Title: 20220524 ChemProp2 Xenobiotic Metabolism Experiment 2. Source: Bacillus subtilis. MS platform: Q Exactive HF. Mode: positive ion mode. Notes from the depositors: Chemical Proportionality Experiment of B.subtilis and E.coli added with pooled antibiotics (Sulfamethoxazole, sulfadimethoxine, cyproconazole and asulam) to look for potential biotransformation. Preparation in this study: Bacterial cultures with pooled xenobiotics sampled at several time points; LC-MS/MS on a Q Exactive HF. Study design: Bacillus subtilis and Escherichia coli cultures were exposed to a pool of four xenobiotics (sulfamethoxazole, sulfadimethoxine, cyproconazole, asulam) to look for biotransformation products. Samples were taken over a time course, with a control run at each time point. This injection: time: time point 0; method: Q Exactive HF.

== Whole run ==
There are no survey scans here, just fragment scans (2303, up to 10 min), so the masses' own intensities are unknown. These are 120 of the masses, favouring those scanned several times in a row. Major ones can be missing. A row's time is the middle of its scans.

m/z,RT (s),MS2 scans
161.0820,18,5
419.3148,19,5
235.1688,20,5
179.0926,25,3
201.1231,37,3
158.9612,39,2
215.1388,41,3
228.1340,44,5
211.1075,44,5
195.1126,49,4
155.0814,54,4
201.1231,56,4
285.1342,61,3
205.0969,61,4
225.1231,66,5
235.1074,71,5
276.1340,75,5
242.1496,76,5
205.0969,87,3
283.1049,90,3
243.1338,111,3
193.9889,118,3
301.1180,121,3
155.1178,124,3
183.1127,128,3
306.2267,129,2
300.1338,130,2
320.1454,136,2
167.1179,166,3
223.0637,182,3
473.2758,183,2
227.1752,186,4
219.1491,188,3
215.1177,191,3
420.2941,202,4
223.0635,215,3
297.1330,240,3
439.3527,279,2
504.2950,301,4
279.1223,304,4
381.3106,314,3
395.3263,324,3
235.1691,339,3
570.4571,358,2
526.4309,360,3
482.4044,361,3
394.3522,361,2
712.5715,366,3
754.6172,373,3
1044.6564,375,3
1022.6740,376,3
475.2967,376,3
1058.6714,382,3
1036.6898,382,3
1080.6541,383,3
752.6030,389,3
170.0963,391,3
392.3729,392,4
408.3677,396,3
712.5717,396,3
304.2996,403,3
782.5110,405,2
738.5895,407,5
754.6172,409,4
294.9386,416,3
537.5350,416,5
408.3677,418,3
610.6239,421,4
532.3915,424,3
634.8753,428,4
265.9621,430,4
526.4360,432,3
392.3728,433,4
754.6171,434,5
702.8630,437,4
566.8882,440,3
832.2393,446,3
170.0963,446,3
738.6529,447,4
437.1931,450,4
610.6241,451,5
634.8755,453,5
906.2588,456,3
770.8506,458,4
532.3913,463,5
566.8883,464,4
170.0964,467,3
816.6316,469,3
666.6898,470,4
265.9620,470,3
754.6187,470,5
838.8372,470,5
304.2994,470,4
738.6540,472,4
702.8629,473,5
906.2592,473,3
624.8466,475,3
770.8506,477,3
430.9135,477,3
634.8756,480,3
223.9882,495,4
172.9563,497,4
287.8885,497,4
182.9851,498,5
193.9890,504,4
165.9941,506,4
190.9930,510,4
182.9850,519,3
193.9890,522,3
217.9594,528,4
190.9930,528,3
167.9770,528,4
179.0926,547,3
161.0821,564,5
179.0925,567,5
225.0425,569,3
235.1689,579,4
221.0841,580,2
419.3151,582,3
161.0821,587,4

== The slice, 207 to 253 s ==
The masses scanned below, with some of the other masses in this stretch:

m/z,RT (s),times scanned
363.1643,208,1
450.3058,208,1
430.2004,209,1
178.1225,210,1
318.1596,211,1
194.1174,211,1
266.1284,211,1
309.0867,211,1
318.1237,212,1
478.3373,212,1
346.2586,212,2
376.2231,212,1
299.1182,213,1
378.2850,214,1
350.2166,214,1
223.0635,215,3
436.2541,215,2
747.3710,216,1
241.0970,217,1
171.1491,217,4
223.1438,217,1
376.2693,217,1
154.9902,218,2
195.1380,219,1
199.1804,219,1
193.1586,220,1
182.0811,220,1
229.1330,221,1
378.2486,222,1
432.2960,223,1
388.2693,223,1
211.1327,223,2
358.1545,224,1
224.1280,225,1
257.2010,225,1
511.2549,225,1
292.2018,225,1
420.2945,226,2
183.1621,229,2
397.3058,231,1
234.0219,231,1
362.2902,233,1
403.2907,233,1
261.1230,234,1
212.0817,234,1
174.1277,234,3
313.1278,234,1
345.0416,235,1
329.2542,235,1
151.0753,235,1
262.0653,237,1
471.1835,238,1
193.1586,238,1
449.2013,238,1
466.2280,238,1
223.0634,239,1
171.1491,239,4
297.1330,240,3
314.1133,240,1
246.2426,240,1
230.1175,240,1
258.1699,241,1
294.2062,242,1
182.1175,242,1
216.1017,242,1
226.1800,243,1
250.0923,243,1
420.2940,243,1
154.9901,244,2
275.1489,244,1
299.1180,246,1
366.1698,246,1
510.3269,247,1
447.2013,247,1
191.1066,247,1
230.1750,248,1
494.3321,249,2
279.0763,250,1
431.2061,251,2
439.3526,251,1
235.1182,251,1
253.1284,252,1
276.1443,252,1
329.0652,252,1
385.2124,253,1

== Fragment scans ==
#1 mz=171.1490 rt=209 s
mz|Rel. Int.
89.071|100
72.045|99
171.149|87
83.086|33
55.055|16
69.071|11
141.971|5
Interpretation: C9H19N2O+; most likely C9H18N2O as [M+H]+. No structure assigned.
Peak formulas, by exact mass:
- 55.055 = C4H7+
- 69.071 = C5H9+
- 72.045 = C3H6NO+ (C6H13N lost)
- 83.086 = C6H11+ (C3H8N2O lost)
- 89.071 = C3H9N2O+ (C6H10 lost)
- 171.149 = precursor
Structure candidates for C9H18N2O [M+H]+, most likely first:
- 3-Cyclohexyl-1,1-dimethylurea, CN(C)C(=O)NC1CCCCC1, p=0.38
- not listed, p=0.62

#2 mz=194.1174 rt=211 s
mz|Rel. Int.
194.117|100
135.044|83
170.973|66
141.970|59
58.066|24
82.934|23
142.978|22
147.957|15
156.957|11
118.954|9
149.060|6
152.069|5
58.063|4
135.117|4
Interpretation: The ion is C11H16NO2+. This scan alone may not settle the call.

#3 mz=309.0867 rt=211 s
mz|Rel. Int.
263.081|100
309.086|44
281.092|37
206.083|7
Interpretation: [M+H]+ of C17H12N2O4, probably Flazin, O=C(O)c1cc2c([nH]c3ccccc32)c(-c2ccc(CO)o2)n1.
Peak formulas, by exact mass:
- 263.081 = C16H11N2O2+ (CH2O2 lost)
- 281.092 = C16H13N2O3+ (CO lost)
- 309.086 = precursor
Structure candidates for C17H12N2O4 [M+H]+, most likely first:
- Flazin, O=C(O)c1cc2c([nH]c3ccccc32)c(-c2ccc(CO)o2)n1, p=0.76
- not listed, p=0.24

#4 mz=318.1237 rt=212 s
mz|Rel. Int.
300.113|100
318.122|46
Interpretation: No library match. Candidate ion formulas, none certain: C19H16N3O2+ 0.73. If right, neutral C19H15N3O2, [M+H]+. Precursor loses H2O to 300.113.

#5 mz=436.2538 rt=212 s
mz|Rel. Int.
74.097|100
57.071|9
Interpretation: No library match. Candidate ion formulas, none certain: C20H38NO9+ 0.30. Low-mass fragments fit 74.097 C4H12N+.

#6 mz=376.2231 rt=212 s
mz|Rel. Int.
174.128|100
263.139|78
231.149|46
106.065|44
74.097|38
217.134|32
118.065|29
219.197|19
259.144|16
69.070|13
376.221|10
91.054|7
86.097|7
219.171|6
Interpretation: Ion formula probably C20H30N3O4+. Class: Carboxylic acids and derivatives.
Peak formulas, by exact mass:
- 69.070 = C5H9+
- 74.097 = C4H12N+
- 86.097 = C5H12N+
- 91.054 = C7H7+
- 106.065 = C7H8N+
- 118.065 = C8H8N+
- 174.128 = C12H16N+
- 217.134 = C13H17N2O+
- 219.171 = C10H23N2O3+
- 231.149 = C14H19N2O+
- 259.144 = C15H19N2O2+
- 263.139 = C14H19N2O3+
- 376.221 = precursor

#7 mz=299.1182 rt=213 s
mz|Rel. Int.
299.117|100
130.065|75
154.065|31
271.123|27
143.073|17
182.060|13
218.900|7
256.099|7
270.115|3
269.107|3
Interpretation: Ion formula probably C20H15N2O+.
Peak formulas, by exact mass:
- 130.065 = C9H8N+
- 143.073 = C10H9N+•
- 154.065 = C11H8N+
- 182.060 = C12H8NO+
- 269.107 = C19H13N2+ (CH2O lost)
- 271.123 = C19H15N2+ (CO lost)
- 299.117 = precursor

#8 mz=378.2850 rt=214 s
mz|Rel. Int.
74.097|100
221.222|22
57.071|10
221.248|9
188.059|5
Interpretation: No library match. Candidate ion formulas, none certain: C19H40NO6+ 0.30. Low-mass fragments fit 74.097 C4H12N+.

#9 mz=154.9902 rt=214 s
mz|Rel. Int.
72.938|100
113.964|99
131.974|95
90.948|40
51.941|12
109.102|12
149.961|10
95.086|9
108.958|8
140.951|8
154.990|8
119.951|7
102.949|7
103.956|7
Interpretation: Likely inorganic or metal-containing ion.

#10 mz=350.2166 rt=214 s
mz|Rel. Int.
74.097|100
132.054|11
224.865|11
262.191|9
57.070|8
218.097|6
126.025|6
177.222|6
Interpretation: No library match. Candidate ion formulas, none certain: C16H32NO7+ 0.21. Low-mass fragments fit 74.097 C4H12N+.

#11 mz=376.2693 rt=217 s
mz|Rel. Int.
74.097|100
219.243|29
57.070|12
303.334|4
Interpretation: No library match. Candidate ion formulas, none certain: C19H38NO6+ 0.27. Low-mass fragments fit 74.097 C4H12N+.

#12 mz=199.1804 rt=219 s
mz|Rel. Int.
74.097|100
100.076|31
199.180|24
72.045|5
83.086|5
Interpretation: C11H23N2O+; most likely C11H22N2O as [M+H]+. No structure assigned. Class: Organic carbonic acids and derivatives.
Peak formulas, by exact mass:
- 72.045 = C3H6NO+
- 74.097 = C4H12N+
- 83.086 = C6H11+
- 100.076 = C5H10NO+ (C6H13N lost)
- 199.180 = precursor
Structure candidates for C11H22N2O [M+H]+, most likely first:
- 3-cyclohexyl-1,1-diethylurea, CCN(CC)C(=O)NC1CCCCC1, p=0.20
- not listed, p=0.80

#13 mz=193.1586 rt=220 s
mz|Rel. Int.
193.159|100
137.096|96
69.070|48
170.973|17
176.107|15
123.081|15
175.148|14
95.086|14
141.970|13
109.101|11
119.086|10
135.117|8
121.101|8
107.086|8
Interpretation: C13H21O+; most likely C13H20O as [M+H]+. No structure assigned.
Peak formulas, by exact mass:
- 69.070 = C5H9+
- 95.086 = C7H11+ (C6H10O lost)
- 107.086 = C8H11+ (C5H10O lost)
- 109.101 = C8H13+ (C5H8O lost)
- 119.086 = C9H11+ (C4H10O lost)
- 121.101 = C9H13+ (C4H8O lost)
- 123.081 = C8H11O+ (C5H10 lost)
- 135.117 = C10H15+ (C3H6O lost)
- 137.096 = C9H13O+ (C4H8 lost)
- 175.148 = C13H19+ (H2O lost)
- 193.159 = precursor
Structure candidates for C13H20O [M+H]+, most likely first:
- Ionone, CC(=O)C=CC1C(C)=CCCC1(C)C, p=0.42
- 3,5,5-trimethyl-6-(2-methylprop-1-enyl)cyclohex-3-en-1-one, CC(C)=CC1C(=O)CC(C)=CC1(C)C, p=0.04
- not listed, p=0.54

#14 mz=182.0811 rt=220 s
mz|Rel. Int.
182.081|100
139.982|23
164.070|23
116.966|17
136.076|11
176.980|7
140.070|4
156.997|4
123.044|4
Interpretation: Ion formula probably C9H12NO3+.

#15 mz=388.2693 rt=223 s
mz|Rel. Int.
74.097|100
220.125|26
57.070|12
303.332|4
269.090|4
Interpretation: Ion formula probably C20H38NO6+.
Peak formulas, by exact mass:
- 57.070 = C4H9+
- 74.097 = C4H12N+

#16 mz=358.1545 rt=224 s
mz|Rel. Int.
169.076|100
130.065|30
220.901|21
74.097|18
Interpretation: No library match. Candidate ion formulas, none certain: C22H20N3O2+ 0.83. If right, neutral C22H19N3O2, [M+H]+. Assuming C22H20N3O2+: peaks explained: 169.076 C11H9N2+, 130.065 C9H8N+.

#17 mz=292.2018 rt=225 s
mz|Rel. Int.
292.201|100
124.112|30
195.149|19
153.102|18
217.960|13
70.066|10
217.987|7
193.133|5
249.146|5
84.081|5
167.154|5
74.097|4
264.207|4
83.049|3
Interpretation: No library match. Candidate ion formulas, none certain: C16H26N3O2+ 0.82. If right, neutral C16H25N3O2, [M+H]+. Assuming C16H26N3O2+: fragment formulas: 264.207 C15H26N3O+, 195.149 C11H19N2O+, 193.133 C11H17N2O+, 167.154 C10H19N2+, 153.102 C8H13N2O+, 124.112 C8H14N+, 84.081 C5H10N+, 83.049 C5H7O+, 74.097 C4H12N+, 70.066 C4H8N+. Precursor loses CO to 264.207.

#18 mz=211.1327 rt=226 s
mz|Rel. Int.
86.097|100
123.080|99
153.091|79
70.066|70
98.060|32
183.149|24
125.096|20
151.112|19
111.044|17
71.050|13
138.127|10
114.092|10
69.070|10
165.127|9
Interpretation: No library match. No confident formula. Precursor loses C2H4O2 to 151.112. Low-mass fragments fit 151.112 C10H15O+, 138.127 C9H16N+, 125.096 C8H13O+, 123.080 C8H11O+, 111.044 C6H7O2+, 86.097 C5H12N+, 69.070 C5H9+. Often a marker: 86.097 (leucine or isoleucine immonium); isomers are possible.

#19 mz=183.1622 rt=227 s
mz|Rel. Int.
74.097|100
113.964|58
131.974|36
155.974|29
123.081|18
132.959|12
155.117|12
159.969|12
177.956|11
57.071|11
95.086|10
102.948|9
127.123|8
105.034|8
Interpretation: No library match. No confident formula. Low-mass fragments fit 127.123 C7H15N2+.

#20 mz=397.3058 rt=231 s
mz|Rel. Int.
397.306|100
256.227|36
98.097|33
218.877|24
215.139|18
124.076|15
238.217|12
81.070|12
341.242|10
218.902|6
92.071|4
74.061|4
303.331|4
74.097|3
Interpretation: Ion formula probably C22H41N2O4+.
Peak formulas, by exact mass:
- 74.061 = C3H8NO+
- 74.097 = C4H12N+
- 81.070 = C6H9+
- 92.071 = C3H10NO2+
- 98.097 = C6H12N+
- 124.076 = C7H10NO+
- 215.139 = C10H19N2O3+
- 238.217 = C15H28NO+
- 256.227 = C15H30NO2+
- 397.306 = precursor

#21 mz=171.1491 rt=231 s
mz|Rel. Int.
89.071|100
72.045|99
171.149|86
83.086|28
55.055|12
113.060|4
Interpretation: C9H19N2O+; most likely C9H18N2O as [M+H]+. No structure assigned.
Peak formulas, by exact mass:
- 55.055 = C4H7+
- 72.045 = C3H6NO+ (C6H13N lost)
- 83.086 = C6H11+ (C3H8N2O lost)
- 89.071 = C3H9N2O+ (C6H10 lost)
- 171.149 = precursor
Structure candidates for C9H18N2O [M+H]+, most likely first:
- 3-Cyclohexyl-1,1-dimethylurea, CN(C)C(=O)NC1CCCCC1, p=0.28
- not listed, p=0.72

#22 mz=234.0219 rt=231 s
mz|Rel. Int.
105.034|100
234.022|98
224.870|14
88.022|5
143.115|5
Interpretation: Ion formula probably C11H8NO3S+. This scan alone may not settle the call.
Peak formulas, by exact mass:
- 105.034 = C7H5O+
- 234.022 = precursor

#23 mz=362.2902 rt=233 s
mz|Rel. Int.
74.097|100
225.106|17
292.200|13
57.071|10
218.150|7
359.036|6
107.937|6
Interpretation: Ion formula probably C19H40NO5+. This scan alone may not settle the call.
Peak formulas, by exact mass:
- 57.071 = C4H9+
- 74.097 = C4H12N+

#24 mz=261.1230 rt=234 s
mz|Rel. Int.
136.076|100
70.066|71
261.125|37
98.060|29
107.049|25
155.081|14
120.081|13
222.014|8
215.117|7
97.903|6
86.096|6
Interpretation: Level 2: cyclo(tyrosyl-prolyl) | C14H16N2O3 | [M+H]+ | C1(O)=NC(Cc2ccc(O)cc2)C(=O)N2CCCC12. Class: Organic acids and derivatives / Carboxylic acids and derivatives.
Peak formulas, by exact mass:
- 70.066 = C4H8N+ pyrrolinium (proline/pyrrolidine immonium)
- 98.060 = C5H8NO+
- 107.049 = C7H7O+ hydroxybenzyl
- 136.076 = C8H10NO+ tyrosine immonium
- 155.081 = C7H11N2O2+
- 261.125 = precursor

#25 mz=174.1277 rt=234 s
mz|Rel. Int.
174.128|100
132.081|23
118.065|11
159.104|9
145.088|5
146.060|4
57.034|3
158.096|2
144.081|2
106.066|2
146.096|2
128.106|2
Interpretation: [M+H]+ of C12H15N, probably 2,2,4-Trimethyl-1,2-dihydroquinoline, CC1=CC(C)(C)Nc2ccccc21. Class: Quinolines and derivatives.
Peak formulas, by exact mass:
- 106.066 = C7H8N+ (C5H8 lost)
- 118.065 = C8H8N+ (C4H8 lost)
- 132.081 = C9H10N+ (C3H6 lost)
- 144.081 = C10H10N+ (C2H6 lost)
- 145.088 = C10H11N+•
- 146.096 = C10H12N+ (C2H4 lost)
- 158.096 = C11H12N+ (CH4 lost)
- 159.104 = C11H13N+•
- 174.128 = precursor
Structure candidates for C12H15N [M+H]+, most likely first:
- 2,2,4-Trimethyl-1,2-dihydroquinoline, CC1=CC(C)(C)Nc2ccccc21, p=0.86
- not listed, p=0.14

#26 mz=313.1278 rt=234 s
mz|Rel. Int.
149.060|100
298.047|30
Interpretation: Ion formula probably C15H21O7+.
Peak formulas, by exact mass:
- 149.060 = C9H9O2+

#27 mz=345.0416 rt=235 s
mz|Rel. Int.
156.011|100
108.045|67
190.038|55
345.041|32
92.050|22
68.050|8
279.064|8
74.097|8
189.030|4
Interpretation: C12H14ClN4O4S+; most likely C12H13ClN4O4S as [M+H]+. No structure assigned. Class: Benzene and substituted derivatives.
Peak formulas, by exact mass:
- 68.050 = C4H6N+
- 92.050 = C6H6N+
- 108.045 = C6H6NO+
- 156.011 = C6H6NO2S+
- 189.030 = C9H5N2O3+
- 190.038 = C6H9ClN3O2+
- 279.064 = C12H12ClN4O2+ (H2O2S lost)
- 345.041 = precursor
Structure candidates for C12H13ClN4O4S [M+H]+, most likely first:
- COc1nc(NS(=O)(=O)c2ccc(N)cc2)c(Cl)c(OC)n1, p=0.22
- not listed, p=0.78

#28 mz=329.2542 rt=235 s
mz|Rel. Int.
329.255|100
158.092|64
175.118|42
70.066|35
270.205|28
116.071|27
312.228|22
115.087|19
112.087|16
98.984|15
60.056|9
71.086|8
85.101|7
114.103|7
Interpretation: [M+H]+ of C16H32N4O3; a weak lead is C10:0 N-Acyl Arginine, CCCCCCCCCC(=O)NC(CCCNC(=N)N)C(=O)O or something close to it. The candidate was generated in silico. Class: Carboxylic acids and derivatives.
Peak formulas, by exact mass:
- 70.066 = C4H8N+
- 71.086 = C5H11+
- 85.101 = C6H13+
- 112.087 = C5H10N3+
- 114.103 = C5H12N3+
- 115.087 = C5H11N2O+
- 116.071 = C5H10NO2+
- 158.092 = C6H12N3O2+
- 175.118 = C6H15N4O2+
- 312.228 = C16H30N3O3+ (NH3 lost)
- 329.255 = precursor

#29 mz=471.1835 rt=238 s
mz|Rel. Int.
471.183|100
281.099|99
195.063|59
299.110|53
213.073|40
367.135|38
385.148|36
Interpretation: [M+Na]+ of C20H32O11, probably CC(O)CC(=O)OC(C)CC(=O)OC(C)CC(=O)OC(C)CC(=O)OC(C)CC(=O)O. Class: Carboxylic acids and derivatives.
Peak formulas, by exact mass:
- 195.063 = C8H12NaO4+
- 213.073 = C8H14NaO5+
- 281.099 = C12H18NaO6+
- 299.110 = C12H20NaO7+
- 385.148 = C16H26NaO9+ (C4H6O2 lost)
- 471.183 = precursor
Structure candidates for C20H32O11 [M+Na]+, most likely first:
- CC(O)CC(=O)OC(C)CC(=O)OC(C)CC(=O)OC(C)CC(=O)OC(C)CC(=O)O, p=0.78
- not listed, p=0.22

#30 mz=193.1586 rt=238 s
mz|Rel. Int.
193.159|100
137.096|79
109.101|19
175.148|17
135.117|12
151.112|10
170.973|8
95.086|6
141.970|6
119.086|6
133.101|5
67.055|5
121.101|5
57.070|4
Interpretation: C13H21O+; most likely C13H20O as [M+H]+. No structure assigned.
Peak formulas, by exact mass:
- 57.070 = C4H9+
- 67.055 = C5H7+
- 95.086 = C7H11+ (C6H10O lost)
- 109.101 = C8H13+ (C5H8O lost)
- 119.086 = C9H11+ (C4H10O lost)
- 121.101 = C9H13+ (C4H8O lost)
- 133.101 = C10H13+ (C3H8O lost)
- 135.117 = C10H15+ (C3H6O lost)
- 137.096 = C9H13O+ (C4H8 lost)
- 151.112 = C10H15O+ (C3H6 lost)
- 175.148 = C13H19+ (H2O lost)
- 193.159 = precursor
Structure candidates for C13H20O [M+H]+, most likely first:
- Ionone, CC(=O)C=CC1C(C)=CCCC1(C)C, p=0.42
- 3,5,5-trimethyl-6-(2-methylprop-1-enyl)cyclohex-3-en-1-one, CC(C)=CC1C(=O)CC(C)=CC1(C)C, p=0.04
- not listed, p=0.54

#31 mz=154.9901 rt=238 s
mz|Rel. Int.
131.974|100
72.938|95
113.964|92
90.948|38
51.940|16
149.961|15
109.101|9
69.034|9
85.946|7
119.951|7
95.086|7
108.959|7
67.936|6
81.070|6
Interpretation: Likely inorganic or metal-containing ion.

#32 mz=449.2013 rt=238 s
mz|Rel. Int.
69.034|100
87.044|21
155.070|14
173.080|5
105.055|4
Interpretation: Comes out with scan 29, and the two masses fit one molecule, C20H32O11, as [M+Na]+ there and [M+H]+ here. [M+H]+ of C20H32O11, probably CC(O)CC(=O)OC(C)CC(=O)OC(C)CC(=O)OC(C)CC(=O)OC(C)CC(=O)O. Class: Carboxylic acids and derivatives.
Peak formulas, by exact mass:
- 69.034 = C4H5O+
- 87.044 = C4H7O2+
- 105.055 = C4H9O3+
- 155.070 = C8H11O3+
- 173.080 = C8H13O4+
Structure candidates for C20H32O11 [M+H]+, most likely first:
- CC(O)CC(=O)OC(C)CC(=O)OC(C)CC(=O)OC(C)CC(=O)OC(C)CC(=O)O, p=0.77
- not listed, p=0.23

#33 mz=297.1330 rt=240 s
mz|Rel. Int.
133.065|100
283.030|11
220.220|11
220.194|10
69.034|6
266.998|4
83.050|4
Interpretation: C15H21O6+; most likely C15H20O6 as [M+H]+. No structure assigned. Class: Benzene and substituted derivatives.
Peak formulas, by exact mass:
- 69.034 = C4H5O+
- 83.050 = C5H7O+
- 133.065 = C9H9O+

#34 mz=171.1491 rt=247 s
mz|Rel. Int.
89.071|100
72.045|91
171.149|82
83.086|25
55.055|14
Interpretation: C9H19N2O+; most likely C9H18N2O as [M+H]+. No structure assigned.
Peak formulas, by exact mass:
- 55.055 = C4H7+
- 72.045 = C3H6NO+ (C6H13N lost)
- 83.086 = C6H11+ (C3H8N2O lost)
- 89.071 = C3H9N2O+ (C6H10 lost)
- 171.149 = precursor
Structure candidates for C9H18N2O [M+H]+, most likely first:
- 3-Cyclohexyl-1,1-dimethylurea, CN(C)C(=O)NC1CCCCC1, p=0.28
- not listed, p=0.72

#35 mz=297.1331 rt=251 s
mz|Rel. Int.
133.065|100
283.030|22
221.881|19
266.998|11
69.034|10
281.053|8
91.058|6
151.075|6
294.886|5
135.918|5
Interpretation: C15H21O6+; most likely C15H20O6 as [M+H]+. No structure assigned. Class: Benzene and substituted derivatives.
Peak formulas, by exact mass:
- 69.034 = C4H5O+
- 133.065 = C9H9O+
- 151.075 = C9H11O2+

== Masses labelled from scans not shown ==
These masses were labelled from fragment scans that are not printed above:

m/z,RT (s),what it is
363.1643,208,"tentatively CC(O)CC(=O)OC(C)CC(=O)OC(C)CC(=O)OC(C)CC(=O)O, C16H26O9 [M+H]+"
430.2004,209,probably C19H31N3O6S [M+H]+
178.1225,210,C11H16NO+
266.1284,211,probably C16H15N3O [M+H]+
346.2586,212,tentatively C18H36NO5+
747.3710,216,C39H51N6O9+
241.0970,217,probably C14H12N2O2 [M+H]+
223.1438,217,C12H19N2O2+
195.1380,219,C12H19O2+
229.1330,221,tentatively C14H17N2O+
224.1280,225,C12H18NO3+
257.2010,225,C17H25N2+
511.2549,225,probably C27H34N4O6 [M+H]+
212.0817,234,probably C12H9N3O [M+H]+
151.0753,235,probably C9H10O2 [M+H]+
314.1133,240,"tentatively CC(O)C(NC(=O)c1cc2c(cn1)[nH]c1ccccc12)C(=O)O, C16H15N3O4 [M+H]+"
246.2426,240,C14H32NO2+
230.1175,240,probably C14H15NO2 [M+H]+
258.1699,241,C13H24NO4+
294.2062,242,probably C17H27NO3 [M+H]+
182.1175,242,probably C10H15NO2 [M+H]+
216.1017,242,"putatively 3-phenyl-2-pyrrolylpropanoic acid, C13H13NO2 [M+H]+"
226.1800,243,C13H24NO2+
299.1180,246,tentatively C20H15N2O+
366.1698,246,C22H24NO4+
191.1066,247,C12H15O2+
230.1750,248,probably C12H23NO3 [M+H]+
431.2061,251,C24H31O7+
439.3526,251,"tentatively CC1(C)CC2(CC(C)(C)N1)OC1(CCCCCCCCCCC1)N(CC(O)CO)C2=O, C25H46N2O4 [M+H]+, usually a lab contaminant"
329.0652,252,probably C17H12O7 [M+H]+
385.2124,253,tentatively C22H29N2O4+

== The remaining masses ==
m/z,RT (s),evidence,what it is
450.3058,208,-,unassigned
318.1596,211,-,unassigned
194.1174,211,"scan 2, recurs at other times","probably C11H16NO2+ (perhaps background, or a peak's tail)"
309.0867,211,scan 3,"likely Flazin, C17H12N2O4 [M+H]+"
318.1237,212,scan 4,unassigned
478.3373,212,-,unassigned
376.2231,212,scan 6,tentatively C20H30N3O4+
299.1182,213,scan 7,tentatively C20H15N2O+
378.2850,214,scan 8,unassigned
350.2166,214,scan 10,unassigned
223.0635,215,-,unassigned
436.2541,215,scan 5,unassigned
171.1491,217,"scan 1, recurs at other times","probably C9H18N2O [M+H]+ (perhaps background, or a peak's tail)"
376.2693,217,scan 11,unassigned
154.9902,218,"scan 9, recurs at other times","probably an inorganic or metal-containing ion (perhaps background, or a peak's tail)"
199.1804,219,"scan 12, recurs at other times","probably C11H22N2O [M+H]+ (perhaps background, or a peak's tail)"
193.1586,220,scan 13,probably C13H20O [M+H]+
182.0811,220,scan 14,tentatively C9H12NO3+
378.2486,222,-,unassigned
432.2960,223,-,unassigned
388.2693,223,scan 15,tentatively C20H38NO6+
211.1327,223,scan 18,unassigned
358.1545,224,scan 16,unassigned
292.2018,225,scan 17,unassigned
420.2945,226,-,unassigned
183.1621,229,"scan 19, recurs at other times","unassigned (perhaps background, or a peak's tail)"
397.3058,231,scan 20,tentatively C22H41N2O4+
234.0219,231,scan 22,tentatively C11H8NO3S+
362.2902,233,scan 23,tentatively C19H40NO5+
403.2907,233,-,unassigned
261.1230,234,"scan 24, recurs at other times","putatively cyclo(tyrosyl-prolyl), C14H16N2O3 [M+H]+ (perhaps background, or a peak's tail)"
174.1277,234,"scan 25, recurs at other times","likely 2,2,4-Trimethyl-1,2-dihydroquinoline, C12H15N [M+H]+, usually a lab contaminant (perhaps background, or a peak's tail)"
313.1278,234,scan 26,tentatively C15H21O7+
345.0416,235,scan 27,probably C12H13ClN4O4S [M+H]+
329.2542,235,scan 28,"tentatively C10:0 N-Acyl Arginine or an isomer, C16H32N4O3 [M+H]+"
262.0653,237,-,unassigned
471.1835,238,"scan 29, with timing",probably [M+Na]+ of the molecule that gives 449.2013 (C20H32O11)
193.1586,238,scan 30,probably C13H20O [M+H]+
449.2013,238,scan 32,"likely CC(O)CC(=O)OC(C)CC(=O)OC(C)CC(=O)OC(C)CC(=O)OC(C)CC(=O)O, C20H32O11 [M+H]+"
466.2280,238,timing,probably [M+NH4]+ of the molecule that gives 449.2013 (C20H32O11)
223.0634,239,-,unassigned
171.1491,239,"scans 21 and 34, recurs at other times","probably C9H18N2O [M+H]+ (perhaps background, or a peak's tail)"
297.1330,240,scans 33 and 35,probably C15H20O6 [M+H]+
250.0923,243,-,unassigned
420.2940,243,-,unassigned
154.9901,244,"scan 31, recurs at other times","probably an inorganic or metal-containing ion (perhaps background, or a peak's tail)"
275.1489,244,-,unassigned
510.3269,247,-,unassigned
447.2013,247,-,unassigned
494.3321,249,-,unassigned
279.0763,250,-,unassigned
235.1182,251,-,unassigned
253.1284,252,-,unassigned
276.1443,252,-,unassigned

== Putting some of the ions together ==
- At 238 s, 3 masses probably come from one molecule, likely CC(O)CC(=O)OC(C)CC(=O)OC(C)CC(=O)OC(C)CC(=O)OC(C)CC(=O)O (C20H32O11): 449.2013 [M+H]+, 471.1835 [M+Na]+ and 466.2280 [M+NH4]+.